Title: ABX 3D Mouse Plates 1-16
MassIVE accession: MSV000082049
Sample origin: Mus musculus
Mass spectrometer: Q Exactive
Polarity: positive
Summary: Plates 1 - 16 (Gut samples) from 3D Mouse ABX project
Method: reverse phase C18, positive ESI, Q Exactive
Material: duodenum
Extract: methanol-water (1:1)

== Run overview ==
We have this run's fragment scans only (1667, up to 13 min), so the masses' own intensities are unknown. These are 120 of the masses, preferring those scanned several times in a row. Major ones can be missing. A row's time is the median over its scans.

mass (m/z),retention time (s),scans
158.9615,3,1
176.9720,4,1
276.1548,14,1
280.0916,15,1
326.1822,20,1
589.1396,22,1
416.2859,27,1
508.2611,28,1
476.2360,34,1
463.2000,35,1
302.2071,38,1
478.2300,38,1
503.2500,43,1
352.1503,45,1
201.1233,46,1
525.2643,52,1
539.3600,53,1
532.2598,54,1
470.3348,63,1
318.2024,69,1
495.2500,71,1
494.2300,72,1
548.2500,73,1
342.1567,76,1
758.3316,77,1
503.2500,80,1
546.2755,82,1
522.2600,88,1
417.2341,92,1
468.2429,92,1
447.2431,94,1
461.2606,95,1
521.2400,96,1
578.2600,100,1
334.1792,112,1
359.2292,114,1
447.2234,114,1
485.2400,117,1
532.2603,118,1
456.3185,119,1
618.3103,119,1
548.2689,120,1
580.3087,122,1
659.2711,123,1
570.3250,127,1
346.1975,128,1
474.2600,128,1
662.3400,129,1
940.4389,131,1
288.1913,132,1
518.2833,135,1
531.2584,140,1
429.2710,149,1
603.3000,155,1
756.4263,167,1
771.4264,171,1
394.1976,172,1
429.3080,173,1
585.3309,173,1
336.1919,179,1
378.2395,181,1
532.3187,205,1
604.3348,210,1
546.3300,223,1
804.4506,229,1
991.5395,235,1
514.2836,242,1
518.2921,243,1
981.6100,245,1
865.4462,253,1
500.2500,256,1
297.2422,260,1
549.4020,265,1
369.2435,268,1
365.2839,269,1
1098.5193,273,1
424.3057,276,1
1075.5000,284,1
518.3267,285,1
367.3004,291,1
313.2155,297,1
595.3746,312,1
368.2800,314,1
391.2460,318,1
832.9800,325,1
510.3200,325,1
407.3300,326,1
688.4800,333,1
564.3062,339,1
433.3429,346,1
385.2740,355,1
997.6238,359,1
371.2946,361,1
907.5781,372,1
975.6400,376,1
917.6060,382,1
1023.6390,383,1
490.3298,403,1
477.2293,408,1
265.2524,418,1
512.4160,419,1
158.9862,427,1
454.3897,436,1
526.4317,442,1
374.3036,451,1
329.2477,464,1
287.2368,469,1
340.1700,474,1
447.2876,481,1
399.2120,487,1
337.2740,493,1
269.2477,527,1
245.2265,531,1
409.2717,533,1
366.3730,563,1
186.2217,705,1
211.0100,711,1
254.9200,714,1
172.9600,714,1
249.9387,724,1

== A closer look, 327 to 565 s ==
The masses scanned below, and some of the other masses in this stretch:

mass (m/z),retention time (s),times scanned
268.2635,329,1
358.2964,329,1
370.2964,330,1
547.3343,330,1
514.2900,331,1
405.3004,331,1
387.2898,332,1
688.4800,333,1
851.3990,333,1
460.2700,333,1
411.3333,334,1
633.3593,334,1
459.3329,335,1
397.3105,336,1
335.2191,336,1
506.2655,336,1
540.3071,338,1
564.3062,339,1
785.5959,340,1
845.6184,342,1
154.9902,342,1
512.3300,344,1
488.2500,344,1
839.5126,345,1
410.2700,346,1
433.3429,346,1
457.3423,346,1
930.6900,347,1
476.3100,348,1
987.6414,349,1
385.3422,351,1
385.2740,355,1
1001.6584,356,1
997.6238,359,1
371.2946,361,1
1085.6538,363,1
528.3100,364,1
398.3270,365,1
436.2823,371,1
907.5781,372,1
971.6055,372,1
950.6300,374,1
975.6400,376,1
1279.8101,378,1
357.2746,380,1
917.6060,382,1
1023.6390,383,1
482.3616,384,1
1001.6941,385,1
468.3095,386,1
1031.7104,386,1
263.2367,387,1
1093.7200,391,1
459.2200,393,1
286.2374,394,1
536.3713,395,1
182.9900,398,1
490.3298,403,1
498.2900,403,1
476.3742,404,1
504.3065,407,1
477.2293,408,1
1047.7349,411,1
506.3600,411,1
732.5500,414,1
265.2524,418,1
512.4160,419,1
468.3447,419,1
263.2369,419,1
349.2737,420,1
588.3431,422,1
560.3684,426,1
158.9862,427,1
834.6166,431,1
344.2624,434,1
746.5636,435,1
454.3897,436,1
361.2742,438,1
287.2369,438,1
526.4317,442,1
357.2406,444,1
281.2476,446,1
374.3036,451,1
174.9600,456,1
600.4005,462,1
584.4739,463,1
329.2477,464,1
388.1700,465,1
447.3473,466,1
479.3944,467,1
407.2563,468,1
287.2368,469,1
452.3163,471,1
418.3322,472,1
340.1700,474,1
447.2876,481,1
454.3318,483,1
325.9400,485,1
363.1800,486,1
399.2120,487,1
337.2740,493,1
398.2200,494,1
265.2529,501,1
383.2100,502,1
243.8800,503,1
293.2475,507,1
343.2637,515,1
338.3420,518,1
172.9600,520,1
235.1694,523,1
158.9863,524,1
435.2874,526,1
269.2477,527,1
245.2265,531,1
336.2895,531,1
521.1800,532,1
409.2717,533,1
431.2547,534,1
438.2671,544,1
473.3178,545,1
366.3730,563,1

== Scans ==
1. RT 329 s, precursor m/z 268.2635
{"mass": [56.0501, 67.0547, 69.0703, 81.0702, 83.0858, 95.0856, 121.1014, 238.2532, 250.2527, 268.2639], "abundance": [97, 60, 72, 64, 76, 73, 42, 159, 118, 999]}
The ion is C17H34NO+.
Assigned peaks: 268.2639 = C17H34NO+ (precursor); 250.2527 = C17H32N+ (loss of H2O); 238.2532 = C16H32N+ (loss of CH2O); 121.1014 = C9H13+; 95.0856 = C7H11+; 83.0858 = C6H11+; 81.0702 = C6H9+; 69.0703 = C5H9+; 67.0547 = C5H7+; 56.0501 = C3H6N+

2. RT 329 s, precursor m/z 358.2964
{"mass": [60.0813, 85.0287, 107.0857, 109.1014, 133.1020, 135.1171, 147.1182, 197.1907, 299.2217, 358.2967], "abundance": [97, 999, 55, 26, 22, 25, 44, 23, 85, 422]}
Level 3: CAR 13:0 | C20H39NO4 | [M+H]+. The spectrum gives chain length, not branching or attachment site.
Assigned peaks: 358.2967 = C20H40NO4+ (precursor); 299.2217 = C17H31O4+ (loss of C3H9N); 107.0857 = C8H11+; 85.0287 = C4H5O2+; 60.0813 = C3H10N+

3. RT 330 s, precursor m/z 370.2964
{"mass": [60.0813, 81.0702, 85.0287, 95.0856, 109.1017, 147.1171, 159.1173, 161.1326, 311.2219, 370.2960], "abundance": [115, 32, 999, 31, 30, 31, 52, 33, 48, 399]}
Fragments are those of a acylcarnitine. Mass fits CAR 14:1, C21H39NO4, as [M+H]+. The chain is known only by its carbons and double bonds.
Assigned peaks: 370.2960 = C21H40NO4+ (precursor); 311.2219 = C18H31O4+ (loss of C3H9N); 159.1173 = C12H15+; 85.0287 = C4H5O2+; 60.0813 = C3H10N+

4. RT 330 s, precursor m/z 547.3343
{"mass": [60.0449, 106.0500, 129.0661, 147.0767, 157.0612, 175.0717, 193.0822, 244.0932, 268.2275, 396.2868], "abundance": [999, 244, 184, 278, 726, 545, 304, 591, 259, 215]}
Likely formula C25H46N4O9 ([M+H]+, ion C25H47N4O9+). Likely class: Polypeptides.
Assigned peaks: 396.2868 = C21H38N3O4+; 268.2275 = C16H30NO2+; 244.0932 = C9H14N3O5+; 193.0822 = C6H13N2O5+; 175.0717 = C6H11N2O4+; 157.0612 = C6H9N2O3+; 147.0767 = C5H11N2O3+; 129.0661 = C5H9N2O2+; 106.0500 = C3H8NO3+; 60.0449 = C2H6NO+
Structure candidates for C25H46N4O9 [M+H]+, most likely first: CCCCCCCCCCCCCC(=O)NCC(=O)NC(CO)C(=O)NC(CO)C(=O)NC(CO)C(=O)O (in silico), p=0.15; none of these, p=0.85

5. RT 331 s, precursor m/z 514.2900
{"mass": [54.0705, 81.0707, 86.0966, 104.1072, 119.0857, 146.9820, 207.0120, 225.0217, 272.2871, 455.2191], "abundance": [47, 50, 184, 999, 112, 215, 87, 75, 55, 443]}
Lipid LPC 16:2 (C24H46NO7P, [M+Na]+); chains and positions are not fixed.
Assigned peaks: 455.2191 = C21H37NaO7P+ (loss of C3H9N); 146.9820 = C2H5NaO4P+; 119.0857 = C9H11+; 104.1072 = C5H14NO+; 86.0966 = C5H12N+; 81.0707 = C6H9+

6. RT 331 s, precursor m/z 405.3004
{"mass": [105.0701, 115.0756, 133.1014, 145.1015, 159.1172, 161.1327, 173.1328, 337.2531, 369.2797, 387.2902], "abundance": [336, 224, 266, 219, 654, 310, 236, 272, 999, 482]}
The ion is C25H41O4+. Likely class: Steroids and steroid derivatives.
Assigned peaks: 387.2902 = C25H39O3+ (loss of H2O); 369.2797 = C25H37O2+ (loss of 2 H2O); 337.2531 = C24H33O+; 173.1328 = C13H17+; 161.1327 = C12H17+; 159.1172 = C12H15+; 145.1015 = C11H13+; 133.1014 = C10H13+; 115.0756 = C6H11O2+; 105.0701 = C8H9+

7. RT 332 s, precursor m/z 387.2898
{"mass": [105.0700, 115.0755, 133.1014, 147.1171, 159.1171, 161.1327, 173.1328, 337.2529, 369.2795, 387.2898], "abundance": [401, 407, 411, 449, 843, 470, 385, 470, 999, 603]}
The ion is C25H39O3+. Likely class: Steroids and steroid derivatives.
Assigned peaks: 387.2898 = C25H39O3+ (precursor); 369.2795 = C25H37O2+ (loss of H2O); 337.2529 = C24H33O+; 173.1328 = C13H17+; 161.1327 = C12H17+; 159.1171 = C12H15+; 147.1171 = C11H15+; 133.1014 = C10H13+; 115.0755 = C6H11O2+; 105.0700 = C8H9+

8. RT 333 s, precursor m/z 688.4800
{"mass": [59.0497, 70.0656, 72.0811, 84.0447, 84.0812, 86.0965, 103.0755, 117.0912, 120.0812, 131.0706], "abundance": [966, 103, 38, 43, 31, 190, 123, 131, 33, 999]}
Formula candidates: C40H66NO8+, score 0.50. If right, neutral C40H65NO8, [M+H]+. Under C40H66NO8+: assigned ions: 131.0706 C6H11O3+, 117.0912 C6H13O2+, 103.0755 C5H11O2+, 86.0965 C5H12N+, 84.0447 C4H6NO+, 70.0656 C4H8N+, 59.0497 C3H7O+. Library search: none.

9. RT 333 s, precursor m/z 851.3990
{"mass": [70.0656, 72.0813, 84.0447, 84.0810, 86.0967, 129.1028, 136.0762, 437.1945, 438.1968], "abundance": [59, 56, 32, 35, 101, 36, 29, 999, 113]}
By mass alone: 86.0967 C5H12N+, 72.0813 C4H10N+, 70.0656 C4H8N+. No confident formula. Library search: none.

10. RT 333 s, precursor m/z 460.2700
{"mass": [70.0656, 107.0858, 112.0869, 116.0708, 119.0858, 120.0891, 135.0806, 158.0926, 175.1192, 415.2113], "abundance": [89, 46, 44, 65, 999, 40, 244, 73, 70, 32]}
Tentative composition C27H34N5O2+. A better scan would help confirm this.
Assigned peaks: 175.1192 = C6H15N4O2+; 158.0926 = C6H12N3O2+; 135.0806 = C9H11O+; 119.0858 = C9H11+; 116.0708 = C5H10NO2+; 112.0869 = C5H10N3+; 107.0858 = C8H11+; 70.0656 = C4H8N+

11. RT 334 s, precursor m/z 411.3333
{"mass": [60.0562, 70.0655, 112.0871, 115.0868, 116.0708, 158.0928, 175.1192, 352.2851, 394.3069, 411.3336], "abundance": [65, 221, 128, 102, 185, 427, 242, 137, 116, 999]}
A weak lead: FA 16:1 amide of arginine, C22H42N4O3, [M+H]+.
Assigned peaks: 411.3336 = C22H43N4O3+ (precursor); 394.3069 = C22H40N3O3+ (loss of NH3); 352.2851 = C21H38NO3+ (loss of CH5N3); 175.1192 = C6H15N4O2+; 158.0928 = C6H12N3O2+; 116.0708 = C5H10NO2+; 115.0868 = C5H11N2O+; 112.0871 = C5H10N3+; 70.0655 = C4H8N+

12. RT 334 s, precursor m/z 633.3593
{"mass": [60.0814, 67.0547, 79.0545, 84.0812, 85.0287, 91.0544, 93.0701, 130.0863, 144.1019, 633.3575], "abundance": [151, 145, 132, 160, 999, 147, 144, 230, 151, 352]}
Tentative composition C31H49N6O8+. This spectrum alone may not be enough to confirm it.
Assigned peaks: 633.3575 = C31H49N6O8+ (precursor); 144.1019 = C7H14NO2+; 130.0863 = C6H12NO2+; 93.0701 = C7H9+; 91.0544 = C7H7+; 85.0287 = C4H5O2+; 84.0812 = C5H10N+; 79.0545 = C6H7+; 67.0547 = C5H7+; 60.0814 = C3H10N+

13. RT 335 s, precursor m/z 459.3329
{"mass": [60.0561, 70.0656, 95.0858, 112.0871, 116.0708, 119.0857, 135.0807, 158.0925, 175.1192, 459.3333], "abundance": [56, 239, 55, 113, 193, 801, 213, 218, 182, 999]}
Likely formula C26H42N4O3 ([M+H]+, ion C26H43N4O3+).
Assigned peaks: 459.3333 = C26H43N4O3+ (precursor); 175.1192 = C6H15N4O2+; 158.0925 = C6H12N3O2+; 135.0807 = C9H11O+; 119.0857 = C9H11+; 116.0708 = C5H10NO2+; 112.0871 = C5H10N3+; 95.0858 = C7H11+; 70.0656 = C4H8N+

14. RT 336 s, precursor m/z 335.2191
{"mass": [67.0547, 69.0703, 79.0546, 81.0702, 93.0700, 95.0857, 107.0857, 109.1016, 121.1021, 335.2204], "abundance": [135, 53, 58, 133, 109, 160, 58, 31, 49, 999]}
Likely formula C18H32O4 ([M+Na]+, ion C18H32NaO4+).
Assigned peaks: 335.2204 = C18H32NaO4+ (precursor); 121.1021 = C9H13+; 109.1016 = C8H13+; 107.0857 = C8H11+; 95.0857 = C7H11+; 93.0700 = C7H9+; 81.0702 = C6H9+; 79.0546 = C6H7+; 69.0703 = C5H9+; 67.0547 = C5H7+

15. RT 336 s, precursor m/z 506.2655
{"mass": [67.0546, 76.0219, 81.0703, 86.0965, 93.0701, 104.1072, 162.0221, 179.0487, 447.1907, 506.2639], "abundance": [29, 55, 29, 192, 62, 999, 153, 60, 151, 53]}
A weak lead: LPC 14:0, C22H46NO7P, [M+K]+. A better scan would help confirm this.
Assigned peaks: 506.2639 = C22H46KNO7P+ (precursor); 447.1907 = C19H37KO7P+ (loss of C3H9N); 104.1072 = C5H14NO+; 93.0701 = C7H9+; 86.0965 = C5H12N+

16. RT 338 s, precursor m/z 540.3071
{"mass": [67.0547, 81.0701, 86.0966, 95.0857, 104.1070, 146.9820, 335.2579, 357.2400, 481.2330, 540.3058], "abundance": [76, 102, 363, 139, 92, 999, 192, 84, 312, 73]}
A weak lead: LPC 18:3, C26H48NO7P, [M+Na]+.
Assigned peaks: 540.3058 = C26H48NNaO7P+ (precursor); 481.2330 = C23H39NaO7P+ (loss of C3H9N); 335.2579 = C21H35O3+; 146.9820 = C2H5NaO4P+; 104.1070 = C5H14NO+; 95.0857 = C7H11+; 86.0966 = C5H12N+; 81.0701 = C6H9+; 67.0547 = C5H7+

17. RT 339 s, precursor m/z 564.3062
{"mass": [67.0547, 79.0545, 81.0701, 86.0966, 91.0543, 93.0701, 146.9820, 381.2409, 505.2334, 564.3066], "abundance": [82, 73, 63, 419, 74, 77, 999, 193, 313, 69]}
Probably LPC 20:5, C28H48NO7P, as [M+Na]+.
Assigned peaks: 564.3066 = C28H48NNaO7P+ (precursor); 505.2334 = C25H39NaO7P+ (loss of C3H9N); 146.9820 = C2H5NaO4P+; 93.0701 = C7H9+; 91.0543 = C7H7+; 86.0966 = C5H12N+; 81.0701 = C6H9+; 79.0545 = C6H7+; 67.0547 = C5H7+

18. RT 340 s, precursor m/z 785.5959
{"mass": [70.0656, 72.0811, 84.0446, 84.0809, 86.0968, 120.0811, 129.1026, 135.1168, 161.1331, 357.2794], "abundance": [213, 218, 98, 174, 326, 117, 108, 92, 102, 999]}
By mass alone: 161.1331 C12H17+, 135.1168 C10H15+, 120.0811 C8H10N+, 86.0968 C5H12N+, 84.0809 C5H10N+, 84.0446 C4H6NO+, 72.0811 C4H10N+, 70.0656 C4H8N+. Often a marker: 86.0968 (leucine or isoleucine immonium), 84.0809 (lysine or pipecolate immonium), 70.0656 (proline immonium); isomers are possible. No confident formula. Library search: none.

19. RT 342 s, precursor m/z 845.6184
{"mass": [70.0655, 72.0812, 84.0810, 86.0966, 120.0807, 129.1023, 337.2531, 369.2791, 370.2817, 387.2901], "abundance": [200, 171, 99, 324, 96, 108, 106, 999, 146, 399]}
By mass alone: 120.0807 C8H10N+, 86.0966 C5H12N+, 84.0810 C5H10N+, 72.0812 C4H10N+, 70.0655 C4H8N+. Often a marker: 86.0966 (leucine or isoleucine immonium), 70.0655 (proline immonium); isomers are possible. No confident formula. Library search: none.

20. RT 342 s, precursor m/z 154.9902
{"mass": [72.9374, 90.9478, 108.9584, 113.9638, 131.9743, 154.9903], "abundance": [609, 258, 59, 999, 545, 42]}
Likely inorganic or metal-containing ion.

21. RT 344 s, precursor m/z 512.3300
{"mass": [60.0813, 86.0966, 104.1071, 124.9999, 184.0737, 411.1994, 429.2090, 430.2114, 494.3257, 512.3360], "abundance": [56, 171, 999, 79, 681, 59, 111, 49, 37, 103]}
By mass alone: 104.1071 C5H14NO+, 86.0966 C5H12N+, 60.0813 C3H10N+. Often a marker: 104.1071 (choline); isomers are possible. No confident formula. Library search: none.

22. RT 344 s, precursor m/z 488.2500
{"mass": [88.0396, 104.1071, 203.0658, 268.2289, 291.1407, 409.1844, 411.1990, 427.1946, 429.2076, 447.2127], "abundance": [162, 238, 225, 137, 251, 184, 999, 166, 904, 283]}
By mass alone: 104.1071 C5H14NO+, 88.0396 C3H6NO2+. Often a marker: 104.1071 (choline); isomers are possible. No confident formula. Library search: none.

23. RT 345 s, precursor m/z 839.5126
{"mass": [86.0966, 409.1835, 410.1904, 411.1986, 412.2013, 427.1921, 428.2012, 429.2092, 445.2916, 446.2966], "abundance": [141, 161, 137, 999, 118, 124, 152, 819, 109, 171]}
By mass alone: 86.0966 C5H12N+. No confident formula. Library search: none.

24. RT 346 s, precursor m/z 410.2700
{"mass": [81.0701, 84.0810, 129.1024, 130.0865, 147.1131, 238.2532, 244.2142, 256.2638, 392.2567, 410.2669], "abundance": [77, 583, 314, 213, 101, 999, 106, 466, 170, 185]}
Formula candidates: C26H36NO3+, score 0.89. Under C26H36NO3+: fragment formulas: 130.0865 C6H12NO2+, 84.0810 C5H10N+, 81.0701 C6H9+. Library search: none.

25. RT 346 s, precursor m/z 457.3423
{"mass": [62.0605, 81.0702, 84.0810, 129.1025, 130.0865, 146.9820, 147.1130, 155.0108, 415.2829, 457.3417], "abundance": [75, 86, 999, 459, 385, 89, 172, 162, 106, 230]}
A weak lead: FA 22:6 amide of lysine, C28H44N2O3, [M+H]+.
Assigned peaks: 457.3417 = C28H45N2O3+ (precursor); 147.1130 = C6H15N2O2+; 130.0865 = C6H12NO2+; 84.0810 = C5H10N+; 81.0702 = C6H9+; 62.0605 = C2H8NO+

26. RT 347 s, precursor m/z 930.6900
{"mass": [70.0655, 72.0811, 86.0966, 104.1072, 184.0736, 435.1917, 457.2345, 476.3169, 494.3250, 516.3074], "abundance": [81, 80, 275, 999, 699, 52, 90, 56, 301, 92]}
By mass alone: 104.1072 C5H14NO+, 86.0966 C5H12N+, 72.0811 C4H10N+, 70.0655 C4H8N+. Often a marker: 104.1072 (choline); isomers are possible. No confident formula. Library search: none.

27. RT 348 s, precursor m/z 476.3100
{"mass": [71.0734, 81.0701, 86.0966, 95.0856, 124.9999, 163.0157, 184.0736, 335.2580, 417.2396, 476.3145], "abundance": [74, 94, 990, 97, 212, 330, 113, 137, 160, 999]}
A weak lead: LPC O-14:0, C22H48NO6P, [M+Na]+. A better scan would help confirm this.
Assigned peaks: 476.3145 = C22H48NNaO6P+ (precursor); 417.2396 = C19H39NaO6P+ (loss of C3H9N); 335.2580 = C21H35O3+; 95.0856 = C7H11+; 86.0966 = C5H12N+; 81.0701 = C6H9+

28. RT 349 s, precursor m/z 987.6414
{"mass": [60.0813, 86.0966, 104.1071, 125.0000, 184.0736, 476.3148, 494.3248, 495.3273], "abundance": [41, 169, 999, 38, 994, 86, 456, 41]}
Tentative composition C48H97N2O14P2+. Likely class: Glycerophospholipids.
Assigned peaks: 494.3248 = C24H49NO7P+; 184.0736 = C5H15NO4P+; 104.1071 = C5H14NO+; 86.0966 = C5H12N+; 60.0813 = C3H10N+

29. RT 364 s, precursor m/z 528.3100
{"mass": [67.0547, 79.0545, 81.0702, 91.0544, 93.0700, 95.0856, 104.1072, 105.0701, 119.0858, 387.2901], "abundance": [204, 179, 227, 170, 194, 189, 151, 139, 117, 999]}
The ion is C27H47NO7P+. Likely class: Glycerophospholipids.
Assigned peaks: 387.2901 = C25H39O3+; 119.0858 = C9H11+; 105.0701 = C8H9+; 104.1072 = C5H14NO+; 95.0856 = C7H11+; 93.0700 = C7H9+; 91.0544 = C7H7+; 81.0702 = C6H9+; 79.0545 = C6H7+; 67.0547 = C5H7+

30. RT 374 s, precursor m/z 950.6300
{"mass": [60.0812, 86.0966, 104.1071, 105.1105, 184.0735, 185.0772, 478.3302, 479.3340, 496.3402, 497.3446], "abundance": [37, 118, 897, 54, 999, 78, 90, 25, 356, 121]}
By mass alone: 104.1071 C5H14NO+, 86.0966 C5H12N+. Often a marker: 104.1071 (choline); isomers are possible. No confident formula. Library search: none.

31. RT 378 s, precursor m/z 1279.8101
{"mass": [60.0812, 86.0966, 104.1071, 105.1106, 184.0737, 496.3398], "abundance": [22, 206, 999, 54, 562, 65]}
By mass alone: 104.1071 C5H14NO+, 86.0966 C5H12N+. Often a marker: 104.1071 (choline); isomers are possible. No confident formula. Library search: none.

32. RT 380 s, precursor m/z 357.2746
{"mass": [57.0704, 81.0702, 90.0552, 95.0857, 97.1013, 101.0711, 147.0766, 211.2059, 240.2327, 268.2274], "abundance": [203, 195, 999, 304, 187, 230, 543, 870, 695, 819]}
Likely formula C19H36N2O4 ([M+H]+, ion C19H37N2O4+). Likely class: Carboxylic acids and derivatives.
Assigned peaks: 268.2274 = C16H30NO2+ (loss of C3H7NO2); 240.2327 = C15H30NO+; 211.2059 = C14H27O+; 147.0766 = C5H11N2O3+; 101.0711 = C4H9N2O+; 97.1013 = C7H13+; 95.0857 = C7H11+; 90.0552 = C3H8NO2+; 81.0702 = C6H9+; 57.0704 = C4H9+
Structure candidates for C19H36N2O4 [M+H]+, most likely first: CCCCCCCCCCCCCC(=O)NCC(=O)NC(C)C(=O)O (in silico), p=0.13; CCCCCCCCCCCCCC(=O)NC(C)C(=O)NCC(=O)O (in silico), p=0.09; none of these, p=0.78

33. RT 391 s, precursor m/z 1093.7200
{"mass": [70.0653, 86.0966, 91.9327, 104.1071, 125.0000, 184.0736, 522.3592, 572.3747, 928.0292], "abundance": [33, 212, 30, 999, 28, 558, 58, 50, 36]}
Lipid LPC 19:1 (C27H54NO7P, [2M+Na]+); chains and positions are not fixed. This ion alone may not settle the call.
Assigned peaks: 104.1071 = C5H14NO+; 86.0966 = C5H12N+

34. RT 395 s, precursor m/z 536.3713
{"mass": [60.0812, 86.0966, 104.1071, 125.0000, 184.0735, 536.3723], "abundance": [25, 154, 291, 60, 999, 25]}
Comes out with scan 33, and the two masses fit one molecule, C27H54NO7P, as [2M+Na]+ there and [M+H]+ here. LPC 19:1, C27H54NO7P, [M+H]+; lysophosphatidylcholine by its class-specific fragments. Double-bond position and branching are not determined.
Assigned peaks: 536.3723 = C27H55NO7P+ (precursor); 184.0735 = C5H15NO4P+; 125.0000 = C2H6O4P+; 104.1071 = C5H14NO+; 86.0966 = C5H12N+

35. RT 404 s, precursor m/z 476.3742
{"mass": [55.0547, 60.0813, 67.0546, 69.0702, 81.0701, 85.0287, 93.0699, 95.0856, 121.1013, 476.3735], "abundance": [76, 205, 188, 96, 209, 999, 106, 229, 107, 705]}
The ion is C29H50NO4+. Likely class: Fatty Acyls.
Assigned peaks: 476.3735 = C29H50NO4+ (precursor); 121.1013 = C9H13+; 95.0856 = C7H11+; 93.0699 = C7H9+; 85.0287 = C4H5O2+; 81.0701 = C6H9+; 69.0702 = C5H9+; 67.0546 = C5H7+; 60.0813 = C3H10N+; 55.0547 = C4H7+

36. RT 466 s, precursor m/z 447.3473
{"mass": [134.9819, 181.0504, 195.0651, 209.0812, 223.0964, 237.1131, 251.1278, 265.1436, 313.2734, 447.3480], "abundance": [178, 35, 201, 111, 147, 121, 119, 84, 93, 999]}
The ion is C28H47O4+.
Assigned peaks: 447.3480 = C28H47O4+ (precursor); 313.2734 = C19H37O3+; 265.1436 = C15H21O4+; 251.1278 = C14H19O4+; 237.1131 = C13H17O4+; 223.0964 = C12H15O4+; 209.0812 = C11H13O4+; 195.0651 = C10H11O4+; 181.0504 = C9H9O4+
Structure candidates for C28H46O4 [M+H]+, most likely first: CCCCCCCCCCCCCCCCCC1CC(=O)c2c(O)c(C)c(O)c(C)c2O1, p=0.07; CCCCC=CCCCCCCCCCCCCCCCC1=C(O)C(=O)C(C)=C(O)C1=O, p=0.03; CCCCC=CCCCCCCCCCCCCCCCCC1=C(O)C(=O)C=C(O)C1=O (in silico), p=0.03; none of these, p=0.87

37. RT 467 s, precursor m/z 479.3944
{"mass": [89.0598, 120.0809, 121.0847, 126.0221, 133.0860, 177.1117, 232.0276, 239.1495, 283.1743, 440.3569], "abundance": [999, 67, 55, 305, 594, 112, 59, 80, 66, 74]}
Likely formula C26H54O7 ([M+H]+, ion C26H55O7+). Likely class: Organooxygen compounds.
Assigned peaks: 283.1743 = C12H27O7+; 239.1495 = C10H23O6+
Structure candidates for C26H54O7 [M+H]+, most likely first: 3,6,9,12,15,18-Hexaoxadotriacontan-1-ol, CCCCCCCCCCCCCCOCCOCCOCCOCCOCCOCCO, p=0.29; CCCCCCCCCCCCC(C)OCCOCCOCCOCCOCCOCCO (in silico), p=0.05; none of these, p=0.66

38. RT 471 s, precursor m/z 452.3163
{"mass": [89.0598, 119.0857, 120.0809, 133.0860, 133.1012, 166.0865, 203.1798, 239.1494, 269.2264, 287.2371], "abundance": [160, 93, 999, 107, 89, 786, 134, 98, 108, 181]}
Likely formula C29H41NO3 ([M+H]+, ion C29H42NO3+). Likely class: Carboxylic acids and derivatives.
Assigned peaks: 287.2371 = C20H31O+; 269.2264 = C20H29+; 203.1798 = C15H23+; 166.0865 = C9H12NO2+; 133.1012 = C10H13+; 120.0809 = C8H10N+; 119.0857 = C9H11+

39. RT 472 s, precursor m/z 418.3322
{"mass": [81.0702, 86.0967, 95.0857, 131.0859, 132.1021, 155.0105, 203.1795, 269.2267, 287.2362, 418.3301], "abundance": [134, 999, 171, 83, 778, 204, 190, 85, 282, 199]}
Likely formula C26H43NO3 ([M+H]+, ion C26H44NO3+). Likely class: Carboxylic acids and derivatives.
Assigned peaks: 418.3301 = C26H44NO3+ (precursor); 287.2362 = C20H31O+; 269.2267 = C20H29+; 203.1795 = C15H23+; 132.1021 = C6H14NO2+; 131.0859 = C10H11+; 95.0857 = C7H11+; 86.0967 = C5H12N+; 81.0702 = C6H9+

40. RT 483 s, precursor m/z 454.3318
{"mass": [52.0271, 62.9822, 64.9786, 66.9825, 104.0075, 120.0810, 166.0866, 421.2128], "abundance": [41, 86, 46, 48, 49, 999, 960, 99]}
Likely formula C29H43NO3 ([M+H]+, ion C29H44NO3+). Likely class: Carboxylic acids and derivatives.
Assigned peaks: 166.0866 = C9H12NO2+; 120.0810 = C8H10N+

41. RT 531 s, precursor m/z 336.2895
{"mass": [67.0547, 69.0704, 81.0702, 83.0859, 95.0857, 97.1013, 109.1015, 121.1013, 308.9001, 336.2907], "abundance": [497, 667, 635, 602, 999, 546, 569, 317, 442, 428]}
The ion is C21H38NO2+.
Assigned peaks: 336.2907 = C21H38NO2+ (precursor); 121.1013 = C9H13+; 109.1015 = C8H13+; 97.1013 = C7H13+; 95.0857 = C7H11+; 83.0859 = C6H11+; 81.0702 = C6H9+; 69.0704 = C5H9+; 67.0547 = C5H7+

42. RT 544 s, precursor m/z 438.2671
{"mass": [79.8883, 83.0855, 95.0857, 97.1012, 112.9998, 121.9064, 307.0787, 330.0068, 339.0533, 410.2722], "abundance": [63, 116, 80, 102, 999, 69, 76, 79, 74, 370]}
Precursor loses CO to 410.2722. By mass alone: 97.1012 C7H13+, 95.0857 C7H11+, 83.0855 C6H11+. No confident formula. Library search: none.

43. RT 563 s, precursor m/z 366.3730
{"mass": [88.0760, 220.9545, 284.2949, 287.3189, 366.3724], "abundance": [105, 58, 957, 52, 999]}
The ion is C24H48NO+.
Assigned peaks: 366.3724 = C24H48NO+ (precursor); 284.2949 = C18H38NO+ (loss of C6H10); 88.0760 = C4H10NO+
Structure candidates for C24H47NO [M+H]+, most likely first: N-cyclohexyloctadecanamide, CCCCCCCCCCCCCCCCCC(=O)NC1CCCCC1, p=0.22; N-(3-ethylcyclobutyl)octadecanamide, CCCCCCCCCCCCCCCCCC(=O)NC1CC(CC)C1, p=0.06; none of these, p=0.72

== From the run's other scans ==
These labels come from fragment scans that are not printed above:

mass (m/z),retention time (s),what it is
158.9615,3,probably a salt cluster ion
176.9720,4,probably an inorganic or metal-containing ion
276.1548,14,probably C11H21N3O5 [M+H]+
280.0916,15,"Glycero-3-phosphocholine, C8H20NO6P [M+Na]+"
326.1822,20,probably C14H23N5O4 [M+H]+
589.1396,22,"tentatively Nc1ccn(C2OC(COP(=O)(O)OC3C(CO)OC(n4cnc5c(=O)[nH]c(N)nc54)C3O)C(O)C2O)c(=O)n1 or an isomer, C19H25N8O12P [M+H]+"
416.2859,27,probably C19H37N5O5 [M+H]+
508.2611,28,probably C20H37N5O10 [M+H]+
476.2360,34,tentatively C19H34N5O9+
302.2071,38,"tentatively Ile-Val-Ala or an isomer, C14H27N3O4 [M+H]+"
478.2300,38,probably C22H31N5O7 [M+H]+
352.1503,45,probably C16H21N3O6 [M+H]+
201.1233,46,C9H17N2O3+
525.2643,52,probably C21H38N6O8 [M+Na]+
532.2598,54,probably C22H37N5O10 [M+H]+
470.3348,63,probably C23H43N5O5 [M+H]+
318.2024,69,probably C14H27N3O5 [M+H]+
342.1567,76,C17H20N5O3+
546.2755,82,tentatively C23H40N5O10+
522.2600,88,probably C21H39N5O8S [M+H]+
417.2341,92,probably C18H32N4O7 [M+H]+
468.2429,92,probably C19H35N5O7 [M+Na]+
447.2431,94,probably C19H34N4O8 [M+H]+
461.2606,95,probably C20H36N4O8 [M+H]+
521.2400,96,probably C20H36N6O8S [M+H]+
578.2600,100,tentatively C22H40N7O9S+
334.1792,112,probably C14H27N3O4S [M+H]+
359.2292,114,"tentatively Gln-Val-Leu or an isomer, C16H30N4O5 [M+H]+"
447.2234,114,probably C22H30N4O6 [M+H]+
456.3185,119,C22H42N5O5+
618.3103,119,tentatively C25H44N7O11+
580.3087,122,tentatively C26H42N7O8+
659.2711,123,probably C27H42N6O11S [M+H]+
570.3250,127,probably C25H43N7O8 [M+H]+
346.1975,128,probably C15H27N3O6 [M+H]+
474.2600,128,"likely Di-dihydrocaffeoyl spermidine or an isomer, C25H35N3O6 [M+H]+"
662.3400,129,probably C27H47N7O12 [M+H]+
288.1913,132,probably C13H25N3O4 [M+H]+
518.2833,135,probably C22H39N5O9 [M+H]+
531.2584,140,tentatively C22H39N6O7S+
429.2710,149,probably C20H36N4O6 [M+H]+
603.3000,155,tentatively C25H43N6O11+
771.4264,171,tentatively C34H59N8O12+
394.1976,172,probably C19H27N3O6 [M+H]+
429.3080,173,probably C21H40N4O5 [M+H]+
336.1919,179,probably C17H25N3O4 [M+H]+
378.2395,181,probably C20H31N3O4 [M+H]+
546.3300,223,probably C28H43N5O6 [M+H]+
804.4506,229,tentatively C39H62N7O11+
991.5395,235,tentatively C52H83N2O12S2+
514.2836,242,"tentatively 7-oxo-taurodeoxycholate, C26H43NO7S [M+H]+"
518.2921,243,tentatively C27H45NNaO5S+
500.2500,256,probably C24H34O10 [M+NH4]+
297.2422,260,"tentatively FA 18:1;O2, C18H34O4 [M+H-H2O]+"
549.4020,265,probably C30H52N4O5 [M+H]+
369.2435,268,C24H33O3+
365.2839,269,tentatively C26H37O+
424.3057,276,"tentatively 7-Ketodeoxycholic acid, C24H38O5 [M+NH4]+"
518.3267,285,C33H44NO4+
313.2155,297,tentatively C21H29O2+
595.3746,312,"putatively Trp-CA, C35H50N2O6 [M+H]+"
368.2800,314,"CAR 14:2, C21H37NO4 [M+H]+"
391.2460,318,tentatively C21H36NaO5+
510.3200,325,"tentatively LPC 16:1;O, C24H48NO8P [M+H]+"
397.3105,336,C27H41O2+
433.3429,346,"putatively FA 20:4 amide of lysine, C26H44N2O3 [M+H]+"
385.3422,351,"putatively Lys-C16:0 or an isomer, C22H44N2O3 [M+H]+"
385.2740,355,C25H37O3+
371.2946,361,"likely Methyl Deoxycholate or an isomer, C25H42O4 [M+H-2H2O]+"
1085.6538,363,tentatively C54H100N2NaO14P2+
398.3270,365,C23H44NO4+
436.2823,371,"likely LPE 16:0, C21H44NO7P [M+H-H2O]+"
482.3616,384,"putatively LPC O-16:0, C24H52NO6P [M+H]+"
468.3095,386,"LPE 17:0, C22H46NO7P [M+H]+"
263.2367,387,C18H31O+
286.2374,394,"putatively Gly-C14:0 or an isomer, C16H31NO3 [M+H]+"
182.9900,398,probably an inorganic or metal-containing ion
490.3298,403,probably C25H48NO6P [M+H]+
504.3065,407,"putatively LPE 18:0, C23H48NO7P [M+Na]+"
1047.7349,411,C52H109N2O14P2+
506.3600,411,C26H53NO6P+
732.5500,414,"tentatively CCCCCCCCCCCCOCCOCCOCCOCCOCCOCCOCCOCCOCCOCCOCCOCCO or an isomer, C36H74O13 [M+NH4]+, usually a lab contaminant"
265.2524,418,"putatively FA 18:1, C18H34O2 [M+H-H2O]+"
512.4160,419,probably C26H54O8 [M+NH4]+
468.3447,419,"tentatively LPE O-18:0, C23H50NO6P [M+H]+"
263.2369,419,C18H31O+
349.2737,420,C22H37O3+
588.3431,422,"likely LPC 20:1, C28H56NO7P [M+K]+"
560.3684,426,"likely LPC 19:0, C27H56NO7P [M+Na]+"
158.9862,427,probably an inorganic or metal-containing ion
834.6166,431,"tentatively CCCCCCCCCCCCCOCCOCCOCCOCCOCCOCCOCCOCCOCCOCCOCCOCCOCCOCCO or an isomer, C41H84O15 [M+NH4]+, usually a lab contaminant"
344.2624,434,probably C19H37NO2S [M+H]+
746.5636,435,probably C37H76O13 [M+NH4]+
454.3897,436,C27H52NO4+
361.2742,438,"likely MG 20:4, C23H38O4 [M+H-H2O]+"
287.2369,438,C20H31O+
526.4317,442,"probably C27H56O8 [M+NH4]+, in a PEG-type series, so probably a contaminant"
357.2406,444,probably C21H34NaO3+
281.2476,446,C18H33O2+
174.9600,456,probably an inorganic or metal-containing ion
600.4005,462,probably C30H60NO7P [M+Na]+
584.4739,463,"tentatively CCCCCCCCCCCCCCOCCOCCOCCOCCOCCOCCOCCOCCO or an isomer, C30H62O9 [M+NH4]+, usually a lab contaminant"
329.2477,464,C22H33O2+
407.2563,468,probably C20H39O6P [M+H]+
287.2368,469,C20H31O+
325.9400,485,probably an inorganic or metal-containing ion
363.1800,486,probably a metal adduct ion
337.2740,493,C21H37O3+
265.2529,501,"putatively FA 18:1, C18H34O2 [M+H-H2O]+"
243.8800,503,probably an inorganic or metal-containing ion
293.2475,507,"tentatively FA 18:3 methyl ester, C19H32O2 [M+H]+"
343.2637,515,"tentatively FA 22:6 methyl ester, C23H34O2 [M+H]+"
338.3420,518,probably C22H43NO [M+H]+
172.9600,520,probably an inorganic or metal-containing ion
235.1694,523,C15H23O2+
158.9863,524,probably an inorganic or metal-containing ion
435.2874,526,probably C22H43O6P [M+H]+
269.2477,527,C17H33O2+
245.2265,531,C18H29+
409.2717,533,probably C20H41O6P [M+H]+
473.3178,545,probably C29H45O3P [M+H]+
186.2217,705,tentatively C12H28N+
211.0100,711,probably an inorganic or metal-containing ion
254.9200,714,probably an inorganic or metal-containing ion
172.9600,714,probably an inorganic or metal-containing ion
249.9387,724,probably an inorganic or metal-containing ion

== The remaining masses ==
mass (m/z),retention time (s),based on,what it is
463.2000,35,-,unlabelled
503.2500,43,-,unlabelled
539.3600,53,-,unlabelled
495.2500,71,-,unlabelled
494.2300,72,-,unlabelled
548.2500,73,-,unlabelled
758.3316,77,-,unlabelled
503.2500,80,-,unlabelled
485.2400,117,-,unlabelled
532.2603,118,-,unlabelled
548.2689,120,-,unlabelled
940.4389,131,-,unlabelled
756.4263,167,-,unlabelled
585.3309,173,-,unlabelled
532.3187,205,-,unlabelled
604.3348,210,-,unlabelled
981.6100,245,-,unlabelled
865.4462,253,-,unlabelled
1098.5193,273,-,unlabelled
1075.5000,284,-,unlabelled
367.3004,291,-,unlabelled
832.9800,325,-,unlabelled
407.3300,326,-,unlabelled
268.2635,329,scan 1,C17H34NO+
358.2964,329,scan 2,"CAR 13:0, C20H39NO4 [M+H]+"
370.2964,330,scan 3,"CAR 14:1, C21H39NO4 [M+H]+"
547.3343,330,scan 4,probably C25H46N4O9 [M+H]+
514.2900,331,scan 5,"LPC 16:2, C24H46NO7P [M+Na]+"
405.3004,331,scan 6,C25H41O4+
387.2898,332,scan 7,C25H39O3+
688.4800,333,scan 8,unlabelled
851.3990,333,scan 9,unlabelled
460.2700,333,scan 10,tentatively C27H34N5O2+
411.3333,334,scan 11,"tentatively FA 16:1 amide of arginine, C22H42N4O3 [M+H]+"
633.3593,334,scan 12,tentatively C31H49N6O8+
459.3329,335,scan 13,probably C26H42N4O3 [M+H]+
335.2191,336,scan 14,probably C18H32O4 [M+Na]+
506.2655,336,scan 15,"tentatively LPC 14:0, C22H46NO7P [M+K]+"
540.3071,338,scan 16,"tentatively LPC 18:3, C26H48NO7P [M+Na]+"
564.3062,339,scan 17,"likely LPC 20:5, C28H48NO7P [M+Na]+"
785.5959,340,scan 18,unlabelled
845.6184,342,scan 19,unlabelled
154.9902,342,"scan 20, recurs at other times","probably an inorganic or metal-containing ion (perhaps background, or a peak's tail)"
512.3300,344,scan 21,unlabelled
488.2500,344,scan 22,unlabelled
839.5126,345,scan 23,unlabelled
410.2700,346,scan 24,unlabelled
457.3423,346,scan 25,"tentatively FA 22:6 amide of lysine, C28H44N2O3 [M+H]+"
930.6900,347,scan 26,unlabelled
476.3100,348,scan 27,"tentatively LPC O-14:0, C22H48NO6P [M+Na]+"
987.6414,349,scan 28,tentatively C48H97N2O14P2+
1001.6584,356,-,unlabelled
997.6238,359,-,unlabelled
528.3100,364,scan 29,C27H47NO7P+
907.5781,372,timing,probably [2M+H]+ of the molecule that gives 436.2823 (likely LPE 16:0)
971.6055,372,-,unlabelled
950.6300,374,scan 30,unlabelled
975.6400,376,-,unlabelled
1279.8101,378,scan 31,unlabelled
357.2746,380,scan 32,probably C19H36N2O4 [M+H]+
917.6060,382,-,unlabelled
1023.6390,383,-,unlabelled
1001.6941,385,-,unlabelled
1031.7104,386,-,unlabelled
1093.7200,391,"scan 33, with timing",probably [2M+Na]+ of the molecule that gives 536.3713 (LPC 19:1)
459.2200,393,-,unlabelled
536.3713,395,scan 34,"LPC 19:1, C27H54NO7P [M+H]+"
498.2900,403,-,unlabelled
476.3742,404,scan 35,C29H50NO4+
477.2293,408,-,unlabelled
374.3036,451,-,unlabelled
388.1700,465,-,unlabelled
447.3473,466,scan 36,C28H47O4+
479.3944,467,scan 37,probably C26H54O7 [M+H]+
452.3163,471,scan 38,probably C29H41NO3 [M+H]+
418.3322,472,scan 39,probably C26H43NO3 [M+H]+
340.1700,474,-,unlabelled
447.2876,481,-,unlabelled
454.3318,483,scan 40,probably C29H43NO3 [M+H]+
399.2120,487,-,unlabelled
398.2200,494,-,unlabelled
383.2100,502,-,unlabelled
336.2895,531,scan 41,C21H38NO2+
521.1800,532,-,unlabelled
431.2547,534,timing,probably [M+Na]+ of the molecule that gives 409.2717 (C20H41O6P)
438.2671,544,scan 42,unlabelled
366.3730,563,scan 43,C24H48NO+

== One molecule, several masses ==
- At 371 s, 2 masses probably come from one molecule, likely LPE 16:0 (C21H44NO7P): 436.2823 [M+H-H2O]+ and 907.5781 [2M+H]+.
- At 395 s, 2 masses probably come from one molecule, LPC 19:1 (C27H54NO7P): 536.3713 [M+H]+ and 1093.7200 [2M+Na]+.
- At 533 s, 2 masses probably come from one molecule, C20H41O6P: 409.2717 [M+H]+ and 431.2547 [M+Na]+.